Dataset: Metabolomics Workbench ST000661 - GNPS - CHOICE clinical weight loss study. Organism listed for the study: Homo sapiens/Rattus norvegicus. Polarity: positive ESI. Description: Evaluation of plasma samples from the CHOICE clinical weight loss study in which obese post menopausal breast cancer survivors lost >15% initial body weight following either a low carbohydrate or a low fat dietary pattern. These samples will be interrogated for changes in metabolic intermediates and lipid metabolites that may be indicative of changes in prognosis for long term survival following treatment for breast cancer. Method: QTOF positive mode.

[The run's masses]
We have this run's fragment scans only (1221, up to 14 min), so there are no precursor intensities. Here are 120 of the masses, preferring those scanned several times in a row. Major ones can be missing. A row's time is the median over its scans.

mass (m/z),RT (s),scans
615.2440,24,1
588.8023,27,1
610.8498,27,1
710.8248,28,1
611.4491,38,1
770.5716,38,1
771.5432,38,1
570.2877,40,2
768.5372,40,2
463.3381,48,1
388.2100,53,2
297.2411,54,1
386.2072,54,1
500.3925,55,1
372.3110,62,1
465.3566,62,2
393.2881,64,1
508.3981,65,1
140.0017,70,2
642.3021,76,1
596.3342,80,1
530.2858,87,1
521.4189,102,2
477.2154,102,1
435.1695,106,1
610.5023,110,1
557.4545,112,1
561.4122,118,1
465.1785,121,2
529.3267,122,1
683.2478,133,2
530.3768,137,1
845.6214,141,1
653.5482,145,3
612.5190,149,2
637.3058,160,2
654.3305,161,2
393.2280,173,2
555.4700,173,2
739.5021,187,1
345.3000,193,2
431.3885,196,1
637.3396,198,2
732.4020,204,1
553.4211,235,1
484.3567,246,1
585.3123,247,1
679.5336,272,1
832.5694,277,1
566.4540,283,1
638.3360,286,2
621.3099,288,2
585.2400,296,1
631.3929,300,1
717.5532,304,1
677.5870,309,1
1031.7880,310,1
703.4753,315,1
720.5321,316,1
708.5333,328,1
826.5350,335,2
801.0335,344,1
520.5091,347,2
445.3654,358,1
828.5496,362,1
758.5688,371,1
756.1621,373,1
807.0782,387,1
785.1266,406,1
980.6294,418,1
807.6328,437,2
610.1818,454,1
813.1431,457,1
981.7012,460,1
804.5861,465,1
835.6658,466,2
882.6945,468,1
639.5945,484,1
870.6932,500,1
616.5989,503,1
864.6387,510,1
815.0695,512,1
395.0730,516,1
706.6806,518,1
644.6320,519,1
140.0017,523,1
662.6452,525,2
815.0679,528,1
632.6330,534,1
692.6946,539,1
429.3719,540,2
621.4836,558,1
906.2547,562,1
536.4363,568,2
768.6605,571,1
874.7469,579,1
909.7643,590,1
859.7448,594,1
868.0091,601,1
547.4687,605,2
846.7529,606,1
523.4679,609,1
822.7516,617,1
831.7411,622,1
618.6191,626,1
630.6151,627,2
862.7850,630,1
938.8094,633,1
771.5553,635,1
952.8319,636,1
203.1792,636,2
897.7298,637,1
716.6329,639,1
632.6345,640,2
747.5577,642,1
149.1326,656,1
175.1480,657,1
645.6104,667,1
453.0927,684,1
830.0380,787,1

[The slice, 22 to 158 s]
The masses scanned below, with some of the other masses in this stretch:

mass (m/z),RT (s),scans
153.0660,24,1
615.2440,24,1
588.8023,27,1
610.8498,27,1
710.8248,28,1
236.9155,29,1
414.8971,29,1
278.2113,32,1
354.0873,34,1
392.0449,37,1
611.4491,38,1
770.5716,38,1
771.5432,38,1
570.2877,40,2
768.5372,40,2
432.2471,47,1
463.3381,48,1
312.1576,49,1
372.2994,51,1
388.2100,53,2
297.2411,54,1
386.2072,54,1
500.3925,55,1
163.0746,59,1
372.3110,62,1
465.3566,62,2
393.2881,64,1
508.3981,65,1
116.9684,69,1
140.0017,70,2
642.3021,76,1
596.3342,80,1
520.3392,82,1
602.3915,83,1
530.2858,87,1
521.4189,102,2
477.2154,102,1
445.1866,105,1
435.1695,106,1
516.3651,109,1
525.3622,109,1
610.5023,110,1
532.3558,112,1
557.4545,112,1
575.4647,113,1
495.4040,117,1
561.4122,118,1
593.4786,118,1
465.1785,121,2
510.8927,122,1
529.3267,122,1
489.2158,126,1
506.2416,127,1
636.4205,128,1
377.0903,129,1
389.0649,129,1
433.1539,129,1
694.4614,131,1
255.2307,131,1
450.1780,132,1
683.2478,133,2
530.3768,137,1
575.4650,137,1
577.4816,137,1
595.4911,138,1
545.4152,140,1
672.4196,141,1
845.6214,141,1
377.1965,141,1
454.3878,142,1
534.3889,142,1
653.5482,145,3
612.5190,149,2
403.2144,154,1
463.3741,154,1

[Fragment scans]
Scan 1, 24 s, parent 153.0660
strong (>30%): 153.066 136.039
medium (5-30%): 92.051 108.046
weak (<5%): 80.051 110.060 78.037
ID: Ion formula probably C7H9N2O2+. This spectrum alone may not be enough to confirm it. Estimated probability 0.65.
Annotated peaks: 110.060 = C6H8NO+ (HNCO lost); 136.039 = C7H6NO2+ (NH3 lost); 153.066 = C7H9N2O2+ precursor
Ranked candidates for C7H8N2O2 [M+H]+: N1-Methyl-4-pyridone-3-carboxamide, Cn1ccc(=O)c(C(N)=O)c1, p=10%; not listed, p=90%

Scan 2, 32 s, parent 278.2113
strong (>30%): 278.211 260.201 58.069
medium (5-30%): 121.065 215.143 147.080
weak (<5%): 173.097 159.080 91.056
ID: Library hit: Venlafaxine; C17H27NO2; [M+H]+; c1cc(C(CN(C)C)C2(O)CCCCC2)ccc1OC.
Annotated peaks: 121.065 = C8H9O+ (C9H19NO lost); 147.080 = C10H11O+ (C7H17NO lost); 215.143 = C15H19O+; 260.201 = C17H26NO+ (H2O lost); 278.211 = C17H28NO2+ precursor

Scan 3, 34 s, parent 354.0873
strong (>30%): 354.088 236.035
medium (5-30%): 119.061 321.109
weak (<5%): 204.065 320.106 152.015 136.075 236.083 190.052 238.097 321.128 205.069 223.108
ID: Likely Cc1c(OCC(F)(F)F)ccnc1CSc1nc2ccccc2[nH]1 (C16H14F3N3OS, [M+H]+). Estimated probability 0.80.
Annotated peaks: 136.075 = C8H10NO+; 204.065 = C9H12F2NS+ (C7H3FN2O lost); 236.083 = C14H10N3O+; 238.097 = C14H12N3O+ (C2H3F3S lost); 321.109 = C16H14F3N3O+•; 354.088 = C16H15F3N3OS+ precursor
Ranked candidates for C16H14F3N3OS [M+H]+: Cc1c(OCC(F)(F)F)ccnc1CSc1nc2ccccc2[nH]1, p=80%; not listed, p=20%

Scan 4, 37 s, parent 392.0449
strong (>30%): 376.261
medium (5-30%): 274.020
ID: Appears at about the same time as scan 3, and together they fit one molecule, C16H14F3N3OS, as [M+H]+ there and [M+K]+ here. That would make the ion C16H14F3KN3OS+.

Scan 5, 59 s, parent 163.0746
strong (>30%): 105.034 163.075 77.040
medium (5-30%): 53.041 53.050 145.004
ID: Ion C10H11O2+, likely [M+H]+ of C10H10O2; structure open. Estimated probability 0.94.
Annotated peaks: 77.040 = C6H5+ (C4H6O2 lost); 105.034 = C7H5O+ (C3H6O lost); 163.075 = C10H11O2+ precursor
Ranked candidates for C10H10O2 [M+H]+: Benzoylacetone, CC(=O)CC(=O)c1ccccc1, p=31%; 1-(7-methoxycyclohepta-1,3,4,6-tetraen-1-yl)ethanone, COC1=CC=C=CC=C1C(C)=O, p=17%; [6-(2-methoxyethenyl)cyclohexa-2,4-dien-1-ylidene]methanone, COC=CC1C=CC=CC1=C=O, p=16%; not listed, p=36%

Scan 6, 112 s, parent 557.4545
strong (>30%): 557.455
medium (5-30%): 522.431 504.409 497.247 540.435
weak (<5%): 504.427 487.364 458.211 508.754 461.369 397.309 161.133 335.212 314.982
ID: Ion formula probably C36H61O4+. A better scan would help confirm this.

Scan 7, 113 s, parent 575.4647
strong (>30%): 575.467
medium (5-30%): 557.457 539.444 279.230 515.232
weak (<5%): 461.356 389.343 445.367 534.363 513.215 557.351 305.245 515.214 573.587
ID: Ion formula probably C36H63O5+. Estimated probability 0.56.
Annotated peaks: 279.230 = C18H31O2+; 389.343 = C26H45O2+ (C10H18O3 lost); 445.367 = C29H49O3+ (C7H14O2 lost); 539.444 = C36H59O3+ (2 H2O lost); 557.457 = C36H61O4+ (H2O lost); 575.467 = C36H63O5+ precursor

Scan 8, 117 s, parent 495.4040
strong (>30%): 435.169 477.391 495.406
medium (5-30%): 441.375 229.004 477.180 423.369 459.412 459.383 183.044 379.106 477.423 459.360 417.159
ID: Ion formula C30H55O5+; adduct and structure open. A better scan would help confirm this.

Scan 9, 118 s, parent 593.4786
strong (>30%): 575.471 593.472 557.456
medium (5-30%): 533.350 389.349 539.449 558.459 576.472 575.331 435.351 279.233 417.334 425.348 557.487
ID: Losses from the precursor: H2O to 575.471, 2 H2O to 557.456, 3 H2O to 539.449. No formula scored well. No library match.

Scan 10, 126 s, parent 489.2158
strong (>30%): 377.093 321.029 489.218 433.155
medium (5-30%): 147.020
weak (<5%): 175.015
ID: Ion formula probably C23H39O7P2+. Another ion of the same compound would help confirm this. Estimated probability 0.80.
Annotated peaks: 147.020 = C5H8O3P+; 175.015 = C6H8O4P+; 321.029 = C11H15O7P2+ (C12H24 lost); 377.093 = C15H23O7P2+ (C8H16 lost); 433.155 = C19H31O7P2+ (C4H8 lost); 489.218 = C23H39O7P2+ precursor

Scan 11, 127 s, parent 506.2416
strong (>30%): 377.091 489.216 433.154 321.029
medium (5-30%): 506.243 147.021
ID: Ion C23H42NO7P2+, likely [M+NH4]+ of C23H38O7P2; structure open. Estimated probability 0.81.
Annotated peaks: 147.021 = C5H8O3P+; 321.029 = C11H15O7P2+ (C12H27N lost); 377.091 = C15H23O7P2+ (C8H19N lost); 433.154 = C19H31O7P2+ (C4H11N lost); 489.216 = C23H39O7P2+ (NH3 lost); 506.243 = C23H42NO7P2+ precursor
Ranked candidates for C23H38O7P2 [M+NH4]+: CC(C)(C)c1cc(C(C)(C)C)c(OP2OCC3(CO2)COP(=O)(O)OC3)c(C(C)(C)C)c1 (in silico), p=18%; not listed, p=82%

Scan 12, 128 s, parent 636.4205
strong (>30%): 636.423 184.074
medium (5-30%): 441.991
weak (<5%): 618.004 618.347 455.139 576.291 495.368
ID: Ion formula probably C32H63NO9P+. A better scan would help confirm this. Estimated probability 0.87.
Annotated peaks: 184.074 = C5H15NO4P+; 495.368 = C29H51O6+; 636.423 = C32H63NO9P+ precursor
Ranked candidates for C32H63NO9P [M]+: CCCCCCCCCCCCCCCC(=O)OCCC(COP(=O)(O)OCC[N+](C)(C)C)OC(=O)CCCCCC=O, p=18%; CCCCCC=CCC=CCCCCCCCCCC(=O)OCC(COP(=O)(O)OCC[N+](C)(C)C)OCOCCOC, p=6%; not listed, p=76%

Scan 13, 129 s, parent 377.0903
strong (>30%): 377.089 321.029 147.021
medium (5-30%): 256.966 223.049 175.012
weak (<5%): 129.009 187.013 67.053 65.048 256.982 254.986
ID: Likely iron adduct ion: FeC17H23NO5+. Estimated probability 0.82.

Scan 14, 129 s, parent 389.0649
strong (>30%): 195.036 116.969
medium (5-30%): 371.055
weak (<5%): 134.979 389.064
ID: Possibly a dimer of the ion at 195.036. Losses from the precursor: H2O to 371.055. No formula scored well. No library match.

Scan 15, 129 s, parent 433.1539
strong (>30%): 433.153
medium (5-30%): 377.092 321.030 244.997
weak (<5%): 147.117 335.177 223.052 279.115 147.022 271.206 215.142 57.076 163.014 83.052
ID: Ion formula probably C24H27NaO4P+. Another ion of the same compound would help confirm this. Estimated probability 0.61.
Annotated peaks: 147.117 = C11H15+; 163.014 = C3H9NaO4P+; 244.997 = C10H7NaO4P+ (C14H20 lost); 321.030 = C16H11NaO4P+ (C8H16 lost); 377.092 = C20H19NaO4P+ (C4H8 lost); 433.153 = C24H27NaO4P+ precursor

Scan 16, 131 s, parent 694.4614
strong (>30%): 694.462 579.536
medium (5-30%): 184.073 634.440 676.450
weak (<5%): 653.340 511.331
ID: Ion formula probably C35H69NO10P+. A better scan would help confirm this.

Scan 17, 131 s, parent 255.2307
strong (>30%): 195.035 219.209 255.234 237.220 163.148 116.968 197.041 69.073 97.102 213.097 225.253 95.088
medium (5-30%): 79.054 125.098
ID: Losses from the precursor: H2O to 237.220, 2 H2O to 219.209. By mass alone: 97.102 C7H13+. No formula scored well. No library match.

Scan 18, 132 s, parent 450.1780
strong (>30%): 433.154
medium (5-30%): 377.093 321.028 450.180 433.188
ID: Losses from the precursor: NH3 to 433.154. Ranked ion formulas (unconfirmed): C19H32NO9S+ 0.31. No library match.

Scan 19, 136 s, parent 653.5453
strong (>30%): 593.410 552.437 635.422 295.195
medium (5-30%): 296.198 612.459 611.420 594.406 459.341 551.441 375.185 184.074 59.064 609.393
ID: Ion formula probably C38H73N2O6+. Another ion of the same compound would help confirm this.

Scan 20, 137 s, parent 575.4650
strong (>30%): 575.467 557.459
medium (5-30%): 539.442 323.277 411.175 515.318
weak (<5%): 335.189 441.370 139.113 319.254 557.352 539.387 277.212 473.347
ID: Ion formula probably C36H63O5+.

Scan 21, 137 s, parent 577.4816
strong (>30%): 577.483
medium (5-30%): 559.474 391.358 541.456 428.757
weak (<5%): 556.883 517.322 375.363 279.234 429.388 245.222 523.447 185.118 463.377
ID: Ion formula C36H65O5+; adduct and structure open. Estimated probability 0.95.
Annotated peaks: 185.118 = C10H17O3+; 279.234 = C18H31O2+; 375.363 = C26H47O+; 391.358 = C26H47O2+ (C10H18O3 lost); 463.377 = C29H51O4+ (C7H14O lost); 559.474 = C36H63O4+ (H2O lost); 577.483 = C36H65O5+ precursor

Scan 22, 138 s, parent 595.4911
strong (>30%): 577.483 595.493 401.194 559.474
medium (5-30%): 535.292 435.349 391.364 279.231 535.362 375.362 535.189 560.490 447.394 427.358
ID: Ion C36H67O6+, likely [M+H]+ of C36H66O6; structure open. A better scan would help confirm this. Estimated probability 0.72.
Annotated peaks: 279.231 = C18H31O2+; 375.362 = C26H47O+; 435.349 = C27H47O4+ (C9H20O2 lost); 559.474 = C36H63O4+ (2 H2O lost); 577.483 = C36H65O5+ (H2O lost); 595.493 = C36H67O6+ precursor

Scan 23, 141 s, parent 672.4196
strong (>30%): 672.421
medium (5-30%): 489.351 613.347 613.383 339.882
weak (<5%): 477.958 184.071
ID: Ion formula probably C33H64NNaO9P+. Estimated probability 0.65.
Annotated peaks: 489.351 = C30H50O3P+; 613.347 = C30H55NaO9P+ (C3H9N lost); 613.383 = C31H59NaO8P+ (C2H5NO lost); 672.421 = C33H64NNaO9P+ precursor

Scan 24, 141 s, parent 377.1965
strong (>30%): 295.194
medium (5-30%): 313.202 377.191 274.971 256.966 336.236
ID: Ranked ion formulas (unconfirmed): C22H25N4O2+ 0.21. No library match.

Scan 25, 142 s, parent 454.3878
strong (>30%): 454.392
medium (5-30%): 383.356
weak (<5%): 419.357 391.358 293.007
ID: Ion formula probably C27H52NO4+. A better scan would help confirm this. Estimated probability 0.86.
Annotated peaks: 383.356 = C27H45N+•; 391.358 = C26H47O2+ (CH5NO2 lost); 454.392 = C27H52NO4+ precursor

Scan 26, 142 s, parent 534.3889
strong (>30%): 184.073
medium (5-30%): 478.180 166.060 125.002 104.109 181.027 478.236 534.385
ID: Ion C28H57NO6P+, likely [M+H]+ of C28H56NO6P; structure open. Estimated probability 0.91. Likely class: Glycerophospholipids.
Annotated peaks: 181.027 = C5H10O5P+; 184.073 = C5H15NO4P+

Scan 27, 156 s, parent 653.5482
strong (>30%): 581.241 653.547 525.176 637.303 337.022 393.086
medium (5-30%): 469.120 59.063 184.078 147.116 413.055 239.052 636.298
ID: Ion formula probably C38H73N2O6+. Another ion of the same compound would help confirm this. Much of the strong signal is not assigned to this ion.

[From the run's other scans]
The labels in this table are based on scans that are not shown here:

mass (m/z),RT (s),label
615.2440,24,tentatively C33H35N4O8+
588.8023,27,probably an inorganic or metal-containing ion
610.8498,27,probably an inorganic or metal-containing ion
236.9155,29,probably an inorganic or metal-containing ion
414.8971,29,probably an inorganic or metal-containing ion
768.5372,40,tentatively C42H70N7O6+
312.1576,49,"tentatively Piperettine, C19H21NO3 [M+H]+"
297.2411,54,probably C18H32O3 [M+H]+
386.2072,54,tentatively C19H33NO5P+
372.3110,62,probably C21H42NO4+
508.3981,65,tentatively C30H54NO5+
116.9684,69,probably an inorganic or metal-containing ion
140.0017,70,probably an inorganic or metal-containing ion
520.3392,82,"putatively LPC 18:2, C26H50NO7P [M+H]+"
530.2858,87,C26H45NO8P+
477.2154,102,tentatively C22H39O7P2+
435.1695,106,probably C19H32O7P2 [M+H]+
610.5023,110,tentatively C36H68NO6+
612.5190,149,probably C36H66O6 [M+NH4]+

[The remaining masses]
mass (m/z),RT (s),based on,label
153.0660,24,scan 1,tentatively C7H9N2O2+
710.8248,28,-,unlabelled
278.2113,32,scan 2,"putatively Venlafaxine, C17H27NO2 [M+H]+"
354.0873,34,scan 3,"likely Cc1c(OCC(F)(F)F)ccnc1CSc1nc2ccccc2[nH]1, C16H14F3N3OS [M+H]+"
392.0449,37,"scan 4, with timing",probably [M+K]+ of the molecule that gives 354.0873 (likely Cc1c(OCC(F)(F)F)ccnc1CSc1nc2ccccc2[nH]1)
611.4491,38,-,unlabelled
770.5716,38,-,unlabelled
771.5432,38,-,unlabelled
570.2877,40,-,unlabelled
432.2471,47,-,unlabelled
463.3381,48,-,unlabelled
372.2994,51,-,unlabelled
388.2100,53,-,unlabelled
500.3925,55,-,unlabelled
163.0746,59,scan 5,probably C10H10O2 [M+H]+
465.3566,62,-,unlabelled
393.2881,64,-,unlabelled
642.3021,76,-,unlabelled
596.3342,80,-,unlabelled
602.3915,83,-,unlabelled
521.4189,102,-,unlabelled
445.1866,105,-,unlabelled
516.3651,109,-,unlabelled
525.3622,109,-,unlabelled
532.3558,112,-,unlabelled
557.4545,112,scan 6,tentatively C36H61O4+
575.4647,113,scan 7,tentatively C36H63O5+
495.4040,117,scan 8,probably C30H55O5+
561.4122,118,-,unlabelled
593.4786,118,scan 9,unlabelled
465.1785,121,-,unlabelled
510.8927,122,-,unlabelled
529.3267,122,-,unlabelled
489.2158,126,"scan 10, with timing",probably [M+H]+ of the molecule that gives 506.2416 (C23H38O7P2)
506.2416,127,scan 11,probably C23H38O7P2 [M+NH4]+
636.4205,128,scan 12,tentatively C32H63NO9P+
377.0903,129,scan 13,probably an iron adduct ion
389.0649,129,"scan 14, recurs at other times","unlabelled (perhaps background, or a peak's tail)"
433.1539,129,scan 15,tentatively C24H27NaO4P+
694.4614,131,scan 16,tentatively C35H69NO10P+
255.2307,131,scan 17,unlabelled
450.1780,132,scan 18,unlabelled
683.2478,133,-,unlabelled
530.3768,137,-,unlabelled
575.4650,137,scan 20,tentatively C36H63O5+
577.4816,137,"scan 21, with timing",probably [M+H-H2O]+ of the molecule that gives 595.4911 (C36H66O6)
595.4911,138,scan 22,probably C36H66O6 [M+H]+
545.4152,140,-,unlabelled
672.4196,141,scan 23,tentatively C33H64NNaO9P+
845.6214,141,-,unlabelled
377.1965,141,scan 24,unlabelled
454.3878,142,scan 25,tentatively C27H52NO4+
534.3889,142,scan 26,probably C28H56NO6P [M+H]+
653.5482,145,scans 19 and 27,tentatively C38H73N2O6+
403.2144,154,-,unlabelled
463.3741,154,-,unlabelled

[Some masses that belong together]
- At 34 s, 2 masses probably come from one molecule, likely Cc1c(OCC(F)(F)F)ccnc1CSc1nc2ccccc2[nH]1 (C16H14F3N3OS): 354.0873 [M+H]+ and 392.0449 [M+K]+.
- At 127 s, 2 masses probably come from one molecule, C23H38O7P2: 506.2416 [M+NH4]+ and 489.2158 [M+H]+.
- At 138 s, 2 masses probably come from one molecule, C36H66O6: 595.4911 [M+H]+ and 577.4816 [M+H-H2O]+.